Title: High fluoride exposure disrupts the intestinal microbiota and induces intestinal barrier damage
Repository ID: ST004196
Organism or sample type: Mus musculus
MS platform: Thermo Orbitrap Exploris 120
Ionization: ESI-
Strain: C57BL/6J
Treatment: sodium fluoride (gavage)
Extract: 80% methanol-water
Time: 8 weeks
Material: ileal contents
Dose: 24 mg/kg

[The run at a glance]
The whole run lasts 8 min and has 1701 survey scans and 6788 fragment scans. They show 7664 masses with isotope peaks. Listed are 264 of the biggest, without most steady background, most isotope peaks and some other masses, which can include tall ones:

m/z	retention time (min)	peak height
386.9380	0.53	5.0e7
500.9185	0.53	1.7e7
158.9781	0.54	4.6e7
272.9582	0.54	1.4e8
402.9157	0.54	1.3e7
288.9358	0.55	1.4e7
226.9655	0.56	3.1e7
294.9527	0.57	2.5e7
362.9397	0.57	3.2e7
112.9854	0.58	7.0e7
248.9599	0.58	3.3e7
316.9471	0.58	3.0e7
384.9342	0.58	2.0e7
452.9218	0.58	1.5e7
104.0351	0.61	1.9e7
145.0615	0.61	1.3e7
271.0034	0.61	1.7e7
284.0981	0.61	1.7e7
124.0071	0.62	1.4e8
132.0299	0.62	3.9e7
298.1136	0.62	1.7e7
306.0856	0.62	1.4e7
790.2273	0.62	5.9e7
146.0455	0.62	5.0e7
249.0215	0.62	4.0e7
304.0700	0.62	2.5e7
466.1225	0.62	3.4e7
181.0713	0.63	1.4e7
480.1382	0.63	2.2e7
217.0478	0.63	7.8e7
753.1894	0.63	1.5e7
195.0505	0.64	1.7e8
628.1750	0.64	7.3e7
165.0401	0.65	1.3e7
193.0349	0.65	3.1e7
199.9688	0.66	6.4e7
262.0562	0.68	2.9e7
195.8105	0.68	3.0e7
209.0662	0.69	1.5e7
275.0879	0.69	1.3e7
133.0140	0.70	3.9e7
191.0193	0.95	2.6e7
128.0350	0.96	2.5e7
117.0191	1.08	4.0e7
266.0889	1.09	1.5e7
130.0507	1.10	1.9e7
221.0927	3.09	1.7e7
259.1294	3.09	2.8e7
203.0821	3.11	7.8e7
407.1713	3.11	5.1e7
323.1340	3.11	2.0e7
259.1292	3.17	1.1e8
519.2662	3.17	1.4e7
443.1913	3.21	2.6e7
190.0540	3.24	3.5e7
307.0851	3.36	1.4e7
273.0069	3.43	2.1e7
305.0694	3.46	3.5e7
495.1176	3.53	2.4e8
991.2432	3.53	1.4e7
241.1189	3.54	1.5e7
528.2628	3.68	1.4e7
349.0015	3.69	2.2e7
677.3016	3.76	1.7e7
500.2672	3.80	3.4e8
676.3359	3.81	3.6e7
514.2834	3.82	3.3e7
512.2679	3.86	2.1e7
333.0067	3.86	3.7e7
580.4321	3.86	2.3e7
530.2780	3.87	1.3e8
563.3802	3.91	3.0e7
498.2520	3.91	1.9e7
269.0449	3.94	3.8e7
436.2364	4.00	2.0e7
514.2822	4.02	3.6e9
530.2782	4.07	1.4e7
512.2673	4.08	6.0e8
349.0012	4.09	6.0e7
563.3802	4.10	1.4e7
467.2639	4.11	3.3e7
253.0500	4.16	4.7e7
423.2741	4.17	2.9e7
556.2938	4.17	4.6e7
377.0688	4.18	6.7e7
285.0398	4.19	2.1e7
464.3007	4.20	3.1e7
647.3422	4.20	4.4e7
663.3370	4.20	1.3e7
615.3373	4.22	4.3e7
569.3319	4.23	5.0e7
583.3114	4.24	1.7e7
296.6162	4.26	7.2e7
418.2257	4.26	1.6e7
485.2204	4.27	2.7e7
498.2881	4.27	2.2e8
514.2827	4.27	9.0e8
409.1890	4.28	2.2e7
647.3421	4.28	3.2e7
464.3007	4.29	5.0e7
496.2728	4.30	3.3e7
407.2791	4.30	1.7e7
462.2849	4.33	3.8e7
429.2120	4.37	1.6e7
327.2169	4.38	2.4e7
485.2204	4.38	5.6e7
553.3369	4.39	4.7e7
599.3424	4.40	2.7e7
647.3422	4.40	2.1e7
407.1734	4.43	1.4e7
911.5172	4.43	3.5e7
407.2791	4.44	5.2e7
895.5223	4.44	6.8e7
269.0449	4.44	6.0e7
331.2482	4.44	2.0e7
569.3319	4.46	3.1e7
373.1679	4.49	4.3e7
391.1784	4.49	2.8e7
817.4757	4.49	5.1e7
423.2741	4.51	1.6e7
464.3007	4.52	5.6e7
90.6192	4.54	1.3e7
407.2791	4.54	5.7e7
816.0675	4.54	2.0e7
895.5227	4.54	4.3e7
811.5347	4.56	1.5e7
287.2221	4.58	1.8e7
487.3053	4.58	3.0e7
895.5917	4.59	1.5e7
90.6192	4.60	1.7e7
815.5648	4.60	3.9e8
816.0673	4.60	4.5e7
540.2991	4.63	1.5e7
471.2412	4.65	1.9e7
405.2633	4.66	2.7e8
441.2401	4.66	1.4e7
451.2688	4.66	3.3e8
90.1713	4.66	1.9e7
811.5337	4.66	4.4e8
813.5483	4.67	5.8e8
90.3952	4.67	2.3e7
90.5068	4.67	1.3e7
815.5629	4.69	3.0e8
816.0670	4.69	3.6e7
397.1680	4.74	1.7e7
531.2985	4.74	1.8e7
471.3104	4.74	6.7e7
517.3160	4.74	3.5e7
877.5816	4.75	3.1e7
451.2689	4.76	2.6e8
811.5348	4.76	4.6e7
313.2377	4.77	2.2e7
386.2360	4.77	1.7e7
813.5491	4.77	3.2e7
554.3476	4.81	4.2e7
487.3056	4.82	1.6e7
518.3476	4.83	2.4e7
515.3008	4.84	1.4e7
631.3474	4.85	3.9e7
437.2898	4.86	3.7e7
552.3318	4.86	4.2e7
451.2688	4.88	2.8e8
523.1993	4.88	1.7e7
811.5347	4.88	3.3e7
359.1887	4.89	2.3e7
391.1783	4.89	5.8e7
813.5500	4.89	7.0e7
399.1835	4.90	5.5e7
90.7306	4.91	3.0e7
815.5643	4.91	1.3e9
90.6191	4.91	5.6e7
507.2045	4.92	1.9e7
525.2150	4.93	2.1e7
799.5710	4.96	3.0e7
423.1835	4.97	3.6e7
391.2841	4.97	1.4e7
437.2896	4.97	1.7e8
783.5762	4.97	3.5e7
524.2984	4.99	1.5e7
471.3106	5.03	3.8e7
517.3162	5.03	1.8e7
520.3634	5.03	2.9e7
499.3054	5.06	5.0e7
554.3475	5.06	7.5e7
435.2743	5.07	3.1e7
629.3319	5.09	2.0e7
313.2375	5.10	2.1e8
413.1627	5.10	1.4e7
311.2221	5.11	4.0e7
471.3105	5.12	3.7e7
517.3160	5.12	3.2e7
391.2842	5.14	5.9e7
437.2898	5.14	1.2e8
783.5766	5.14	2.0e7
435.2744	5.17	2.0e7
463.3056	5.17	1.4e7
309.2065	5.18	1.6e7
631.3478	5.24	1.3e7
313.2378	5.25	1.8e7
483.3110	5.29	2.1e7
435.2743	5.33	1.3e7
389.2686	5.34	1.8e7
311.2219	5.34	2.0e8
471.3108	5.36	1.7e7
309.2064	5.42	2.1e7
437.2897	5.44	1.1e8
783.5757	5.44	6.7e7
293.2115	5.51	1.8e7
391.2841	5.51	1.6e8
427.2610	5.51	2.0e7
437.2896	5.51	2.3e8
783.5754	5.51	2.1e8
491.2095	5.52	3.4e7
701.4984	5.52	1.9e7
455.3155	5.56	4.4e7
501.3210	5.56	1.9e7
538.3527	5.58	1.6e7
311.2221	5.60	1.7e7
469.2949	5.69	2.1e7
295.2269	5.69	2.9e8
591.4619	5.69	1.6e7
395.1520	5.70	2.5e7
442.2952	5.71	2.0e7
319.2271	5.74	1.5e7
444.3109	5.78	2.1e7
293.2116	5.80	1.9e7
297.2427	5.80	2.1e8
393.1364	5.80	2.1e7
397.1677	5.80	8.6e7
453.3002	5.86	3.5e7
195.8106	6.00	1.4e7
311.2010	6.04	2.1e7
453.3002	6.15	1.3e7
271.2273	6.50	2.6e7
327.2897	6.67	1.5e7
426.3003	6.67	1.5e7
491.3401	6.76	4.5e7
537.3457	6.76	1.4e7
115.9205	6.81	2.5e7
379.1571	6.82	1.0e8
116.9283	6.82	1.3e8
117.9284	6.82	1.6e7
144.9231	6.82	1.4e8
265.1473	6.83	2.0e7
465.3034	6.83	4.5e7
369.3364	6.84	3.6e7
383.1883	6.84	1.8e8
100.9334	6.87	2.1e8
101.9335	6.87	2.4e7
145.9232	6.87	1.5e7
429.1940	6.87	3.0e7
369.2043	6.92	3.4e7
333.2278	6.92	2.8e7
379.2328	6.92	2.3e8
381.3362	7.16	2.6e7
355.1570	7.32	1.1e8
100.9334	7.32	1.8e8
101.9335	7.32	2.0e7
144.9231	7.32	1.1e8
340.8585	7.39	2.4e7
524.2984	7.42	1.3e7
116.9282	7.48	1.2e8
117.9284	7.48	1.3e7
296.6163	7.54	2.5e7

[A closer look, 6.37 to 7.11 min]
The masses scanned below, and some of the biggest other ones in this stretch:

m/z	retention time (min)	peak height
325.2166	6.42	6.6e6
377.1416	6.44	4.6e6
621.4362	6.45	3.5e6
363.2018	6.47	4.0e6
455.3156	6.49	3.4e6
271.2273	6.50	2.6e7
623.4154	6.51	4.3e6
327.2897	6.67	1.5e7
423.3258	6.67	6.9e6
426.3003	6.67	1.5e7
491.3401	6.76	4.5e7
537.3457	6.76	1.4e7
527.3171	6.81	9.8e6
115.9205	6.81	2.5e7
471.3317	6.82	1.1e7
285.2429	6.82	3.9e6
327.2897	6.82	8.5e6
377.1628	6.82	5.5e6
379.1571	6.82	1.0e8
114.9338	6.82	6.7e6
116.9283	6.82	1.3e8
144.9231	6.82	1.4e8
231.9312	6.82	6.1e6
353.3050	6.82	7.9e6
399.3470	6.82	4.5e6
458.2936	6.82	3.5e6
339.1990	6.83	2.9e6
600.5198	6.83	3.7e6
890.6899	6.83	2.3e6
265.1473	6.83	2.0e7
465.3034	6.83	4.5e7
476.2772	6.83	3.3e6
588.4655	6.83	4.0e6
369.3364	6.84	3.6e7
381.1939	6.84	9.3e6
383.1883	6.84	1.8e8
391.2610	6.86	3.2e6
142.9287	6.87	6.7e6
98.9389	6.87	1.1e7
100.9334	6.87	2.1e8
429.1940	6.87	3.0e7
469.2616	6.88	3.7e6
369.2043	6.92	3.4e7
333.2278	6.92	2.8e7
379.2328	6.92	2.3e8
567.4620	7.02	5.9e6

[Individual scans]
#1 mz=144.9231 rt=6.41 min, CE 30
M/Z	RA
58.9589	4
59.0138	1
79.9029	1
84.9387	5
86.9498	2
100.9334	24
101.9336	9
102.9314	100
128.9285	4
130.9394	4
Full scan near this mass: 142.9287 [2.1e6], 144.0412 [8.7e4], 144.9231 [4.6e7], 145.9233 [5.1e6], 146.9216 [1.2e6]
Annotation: Reads as inorganic or metal-containing ion.

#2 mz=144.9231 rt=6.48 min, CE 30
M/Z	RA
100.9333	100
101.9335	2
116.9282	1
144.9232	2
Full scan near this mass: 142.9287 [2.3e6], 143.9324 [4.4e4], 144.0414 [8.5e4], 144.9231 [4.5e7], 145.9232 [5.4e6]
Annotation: Reads as inorganic or metal-containing ion. A better scan would help confirm this.

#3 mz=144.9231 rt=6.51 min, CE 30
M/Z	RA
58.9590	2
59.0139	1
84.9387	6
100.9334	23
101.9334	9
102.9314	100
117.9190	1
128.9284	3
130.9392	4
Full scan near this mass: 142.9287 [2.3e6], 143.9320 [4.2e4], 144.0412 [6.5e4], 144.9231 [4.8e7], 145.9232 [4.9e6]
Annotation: Reads as inorganic or metal-containing ion.

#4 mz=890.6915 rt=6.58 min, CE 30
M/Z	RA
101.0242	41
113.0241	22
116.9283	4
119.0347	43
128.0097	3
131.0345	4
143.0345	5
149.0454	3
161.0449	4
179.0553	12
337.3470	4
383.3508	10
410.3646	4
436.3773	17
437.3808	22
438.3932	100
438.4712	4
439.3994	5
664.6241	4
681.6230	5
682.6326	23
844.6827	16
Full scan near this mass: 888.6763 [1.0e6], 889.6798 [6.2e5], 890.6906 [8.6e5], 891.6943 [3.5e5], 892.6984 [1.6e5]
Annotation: The ion is C49H96NO12-.
Assigned peaks: 101.0242 = C4H5O3- | 113.0241 = C5H5O3- | 119.0347 = C4H7O4- | 131.0345 = C5H7O4- | 143.0345 = C6H7O4- | 179.0553 = C6H11O6- | 438.3932 = C27H52NO3- | 664.6241 = C42H82NO4- | 682.6326 = C42H84NO5-

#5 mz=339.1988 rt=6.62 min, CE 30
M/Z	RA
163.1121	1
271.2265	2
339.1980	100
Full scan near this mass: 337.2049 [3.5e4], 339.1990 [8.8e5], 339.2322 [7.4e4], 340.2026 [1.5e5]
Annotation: Ion formula probably C19H31O3S-. A better scan would help confirm this.

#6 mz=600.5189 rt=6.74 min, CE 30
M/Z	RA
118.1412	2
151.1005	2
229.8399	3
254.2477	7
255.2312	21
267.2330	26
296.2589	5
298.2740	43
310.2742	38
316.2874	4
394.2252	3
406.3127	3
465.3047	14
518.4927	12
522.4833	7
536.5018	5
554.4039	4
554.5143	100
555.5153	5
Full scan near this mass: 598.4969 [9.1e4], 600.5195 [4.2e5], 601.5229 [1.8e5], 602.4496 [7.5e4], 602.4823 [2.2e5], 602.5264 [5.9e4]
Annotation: The ion is C35H70NO6-. Likely class: Sphingolipids.
Assigned peaks: 254.2477 = C16H32NO- | 267.2330 = C17H31O2- | 296.2589 = C18H34NO2- | 298.2740 = C18H36NO2- | 310.2742 = C19H36NO2- | 518.4927 = C34H64NO2- | 554.5143 = C34H68NO4- loss of CH2O2

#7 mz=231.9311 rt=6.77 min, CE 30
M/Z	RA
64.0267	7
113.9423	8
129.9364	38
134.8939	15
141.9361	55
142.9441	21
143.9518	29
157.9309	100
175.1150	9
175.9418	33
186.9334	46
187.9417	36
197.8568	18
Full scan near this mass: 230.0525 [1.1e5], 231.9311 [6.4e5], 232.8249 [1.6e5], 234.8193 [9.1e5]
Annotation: Reads as inorganic or metal-containing ion.

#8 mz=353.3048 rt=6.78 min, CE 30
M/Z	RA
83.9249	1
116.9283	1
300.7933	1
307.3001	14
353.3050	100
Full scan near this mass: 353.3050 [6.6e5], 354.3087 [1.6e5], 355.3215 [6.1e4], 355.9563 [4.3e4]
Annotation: Ion formula probably C22H41O3-.
Assigned peaks: 307.3001 = C21H39O- loss of CH2O2 | 353.3050 = C22H41O3- (precursor)

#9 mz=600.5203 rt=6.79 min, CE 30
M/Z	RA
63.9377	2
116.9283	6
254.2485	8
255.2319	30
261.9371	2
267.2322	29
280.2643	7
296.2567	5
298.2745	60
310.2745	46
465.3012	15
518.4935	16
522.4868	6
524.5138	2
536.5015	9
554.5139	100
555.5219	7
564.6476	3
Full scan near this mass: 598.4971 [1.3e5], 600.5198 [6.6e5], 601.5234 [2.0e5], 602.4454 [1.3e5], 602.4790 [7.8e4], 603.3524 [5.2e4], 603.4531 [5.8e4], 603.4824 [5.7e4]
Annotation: The ion is C35H70NO6-.
Assigned peaks: 254.2485 = C16H32NO- | 255.2319 = C16H31O2- | 267.2322 = C17H31O2- | 280.2643 = C18H34NO- | 298.2745 = C18H36NO2- | 310.2745 = C19H36NO2- | 518.4935 = C34H64NO2- | 522.4868 = C33H64NO3- loss of C2H6O3 | 554.5139 = C34H68NO4- loss of CH2O2

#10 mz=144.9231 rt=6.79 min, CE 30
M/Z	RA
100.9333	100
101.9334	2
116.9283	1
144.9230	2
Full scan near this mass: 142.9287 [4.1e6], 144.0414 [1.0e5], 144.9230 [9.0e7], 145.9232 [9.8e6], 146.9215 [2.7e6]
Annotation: Reads as inorganic or metal-containing ion. A better scan would help confirm this.

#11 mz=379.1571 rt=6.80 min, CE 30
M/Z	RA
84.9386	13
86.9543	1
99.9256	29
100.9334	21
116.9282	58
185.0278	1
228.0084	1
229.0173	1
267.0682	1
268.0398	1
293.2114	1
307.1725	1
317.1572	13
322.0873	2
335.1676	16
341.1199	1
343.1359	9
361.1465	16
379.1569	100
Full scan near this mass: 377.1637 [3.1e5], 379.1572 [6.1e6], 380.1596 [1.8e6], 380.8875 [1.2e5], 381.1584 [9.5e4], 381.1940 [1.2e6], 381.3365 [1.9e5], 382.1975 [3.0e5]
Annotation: Reads as metal adduct ion.

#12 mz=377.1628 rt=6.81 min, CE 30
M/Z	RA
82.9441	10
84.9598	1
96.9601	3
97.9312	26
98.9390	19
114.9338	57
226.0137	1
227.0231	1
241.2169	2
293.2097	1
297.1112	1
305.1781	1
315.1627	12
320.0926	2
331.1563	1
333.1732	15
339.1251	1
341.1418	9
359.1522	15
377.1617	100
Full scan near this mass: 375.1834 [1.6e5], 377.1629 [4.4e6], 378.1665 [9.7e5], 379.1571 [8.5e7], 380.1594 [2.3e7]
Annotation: Precursor loses H2O to 359.1522, 2 H2O to 341.1418, CO2 to 333.1732.

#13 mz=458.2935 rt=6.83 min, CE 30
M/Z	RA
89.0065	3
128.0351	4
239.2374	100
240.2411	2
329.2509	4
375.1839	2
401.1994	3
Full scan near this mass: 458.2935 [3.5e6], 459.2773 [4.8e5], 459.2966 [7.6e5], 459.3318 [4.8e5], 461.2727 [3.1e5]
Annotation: A weak lead: FA 18:1 amide of methionine, C23H43NO3S, [M+HCOO]-. Another ion of the same compound would help confirm this.
Assigned peaks: 128.0351 = C5H6NO3- | 239.2374 = C16H31O-

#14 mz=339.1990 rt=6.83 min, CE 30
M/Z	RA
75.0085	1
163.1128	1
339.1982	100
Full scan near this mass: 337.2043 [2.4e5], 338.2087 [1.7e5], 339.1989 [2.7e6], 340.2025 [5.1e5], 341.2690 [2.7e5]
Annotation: Ion formula probably C19H31O3S-. A better scan would help confirm this.
Assigned peaks: 75.0085 = C2H3O3- | 163.1128 = C11H15O- | 339.1982 = C19H31O3S- (precursor)

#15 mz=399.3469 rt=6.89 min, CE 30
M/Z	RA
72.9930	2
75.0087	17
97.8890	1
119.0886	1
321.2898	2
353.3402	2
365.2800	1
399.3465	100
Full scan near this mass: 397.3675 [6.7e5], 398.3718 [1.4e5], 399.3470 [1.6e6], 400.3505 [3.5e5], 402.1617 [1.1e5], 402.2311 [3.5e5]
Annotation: The ion is C24H47O4-. Likely class: Fatty Acyls.
Assigned peaks: 72.9930 = C2HO3- | 75.0087 = C2H3O3- | 399.3465 = C24H47O4- (precursor)

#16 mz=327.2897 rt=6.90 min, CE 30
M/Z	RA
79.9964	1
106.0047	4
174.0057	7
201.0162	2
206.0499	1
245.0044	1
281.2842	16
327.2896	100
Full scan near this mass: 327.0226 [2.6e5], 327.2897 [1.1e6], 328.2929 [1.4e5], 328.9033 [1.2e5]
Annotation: The ion is C20H39O3-.
Assigned peaks: 281.2842 = C19H37O- loss of CH2O2 | 327.2896 = C20H39O3- (precursor)

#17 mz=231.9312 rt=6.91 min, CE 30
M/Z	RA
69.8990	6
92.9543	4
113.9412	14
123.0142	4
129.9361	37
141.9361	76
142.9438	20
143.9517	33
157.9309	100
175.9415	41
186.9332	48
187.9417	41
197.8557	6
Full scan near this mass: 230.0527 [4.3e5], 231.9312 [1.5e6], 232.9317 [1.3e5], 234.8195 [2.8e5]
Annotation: Reads as inorganic or metal-containing ion.

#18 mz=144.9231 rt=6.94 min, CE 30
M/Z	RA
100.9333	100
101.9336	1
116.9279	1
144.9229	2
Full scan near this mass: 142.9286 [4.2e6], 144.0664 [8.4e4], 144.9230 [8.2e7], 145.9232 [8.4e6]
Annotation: Reads as inorganic or metal-containing ion. A better scan would help confirm this.

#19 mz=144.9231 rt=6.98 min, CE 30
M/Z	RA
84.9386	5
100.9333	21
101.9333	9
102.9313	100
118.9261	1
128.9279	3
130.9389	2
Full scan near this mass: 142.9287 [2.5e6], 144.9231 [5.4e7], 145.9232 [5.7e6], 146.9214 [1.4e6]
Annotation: Reads as inorganic or metal-containing ion.

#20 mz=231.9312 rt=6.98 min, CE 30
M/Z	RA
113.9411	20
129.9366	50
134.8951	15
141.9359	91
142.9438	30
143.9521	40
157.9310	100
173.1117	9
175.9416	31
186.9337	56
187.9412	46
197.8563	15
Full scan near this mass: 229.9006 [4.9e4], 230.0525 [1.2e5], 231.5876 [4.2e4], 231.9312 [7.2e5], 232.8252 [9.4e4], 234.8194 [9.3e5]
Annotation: Reads as inorganic or metal-containing ion.

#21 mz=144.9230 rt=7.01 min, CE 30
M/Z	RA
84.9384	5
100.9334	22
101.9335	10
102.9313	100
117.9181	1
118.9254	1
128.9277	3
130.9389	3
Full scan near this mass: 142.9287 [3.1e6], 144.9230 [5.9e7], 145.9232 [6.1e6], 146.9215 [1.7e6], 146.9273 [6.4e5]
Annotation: Reads as inorganic or metal-containing ion.

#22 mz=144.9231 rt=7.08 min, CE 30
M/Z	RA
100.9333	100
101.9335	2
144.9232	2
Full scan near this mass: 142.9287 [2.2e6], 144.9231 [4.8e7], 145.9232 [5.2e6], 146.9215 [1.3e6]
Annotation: Reads as inorganic or metal-containing ion. A better scan would help confirm this.

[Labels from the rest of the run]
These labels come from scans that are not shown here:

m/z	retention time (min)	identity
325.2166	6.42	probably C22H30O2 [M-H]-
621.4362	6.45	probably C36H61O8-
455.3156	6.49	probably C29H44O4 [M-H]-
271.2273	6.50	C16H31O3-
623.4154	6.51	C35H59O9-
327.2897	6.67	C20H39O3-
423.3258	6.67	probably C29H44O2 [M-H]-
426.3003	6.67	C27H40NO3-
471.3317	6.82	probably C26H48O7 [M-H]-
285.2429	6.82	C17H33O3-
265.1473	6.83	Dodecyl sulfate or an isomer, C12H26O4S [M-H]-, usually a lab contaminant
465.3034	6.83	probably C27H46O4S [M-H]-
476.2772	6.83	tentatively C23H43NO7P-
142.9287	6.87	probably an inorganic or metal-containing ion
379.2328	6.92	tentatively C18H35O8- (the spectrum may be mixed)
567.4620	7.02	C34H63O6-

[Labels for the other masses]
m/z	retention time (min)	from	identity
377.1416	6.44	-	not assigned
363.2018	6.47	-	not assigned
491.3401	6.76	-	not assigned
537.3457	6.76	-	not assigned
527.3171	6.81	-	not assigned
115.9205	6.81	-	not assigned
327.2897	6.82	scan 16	C20H39O3-
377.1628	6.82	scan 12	not assigned
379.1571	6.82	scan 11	probably a metal adduct ion
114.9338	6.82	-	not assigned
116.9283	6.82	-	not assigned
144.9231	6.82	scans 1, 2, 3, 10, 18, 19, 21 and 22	probably an inorganic or metal-containing ion
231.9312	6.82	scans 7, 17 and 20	probably an inorganic or metal-containing ion
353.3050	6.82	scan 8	tentatively C22H41O3-
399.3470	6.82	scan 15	C24H47O4-
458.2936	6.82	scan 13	tentatively FA 18:1 amide of methionine, C23H43NO3S [M+HCOO]-
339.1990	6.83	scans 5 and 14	tentatively C19H31O3S-
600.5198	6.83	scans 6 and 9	C35H70NO6-
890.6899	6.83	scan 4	C49H96NO12-
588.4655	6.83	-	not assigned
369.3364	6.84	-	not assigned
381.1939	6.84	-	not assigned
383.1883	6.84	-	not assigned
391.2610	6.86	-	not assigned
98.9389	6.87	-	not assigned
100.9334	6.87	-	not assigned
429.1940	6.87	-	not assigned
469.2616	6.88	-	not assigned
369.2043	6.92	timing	probably [M+Cl]- of the molecule that gives 379.2328 (tentatively C17H34O6)
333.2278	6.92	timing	probably [M-H]- of the molecule that gives 379.2328 (tentatively C17H34O6)

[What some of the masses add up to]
- At 6.92 min, 3 masses probably come from one molecule, C17H34O6: 379.2328 [M+HCOO]-, 333.2278 [M-H]- and 369.2043 [M+Cl]-.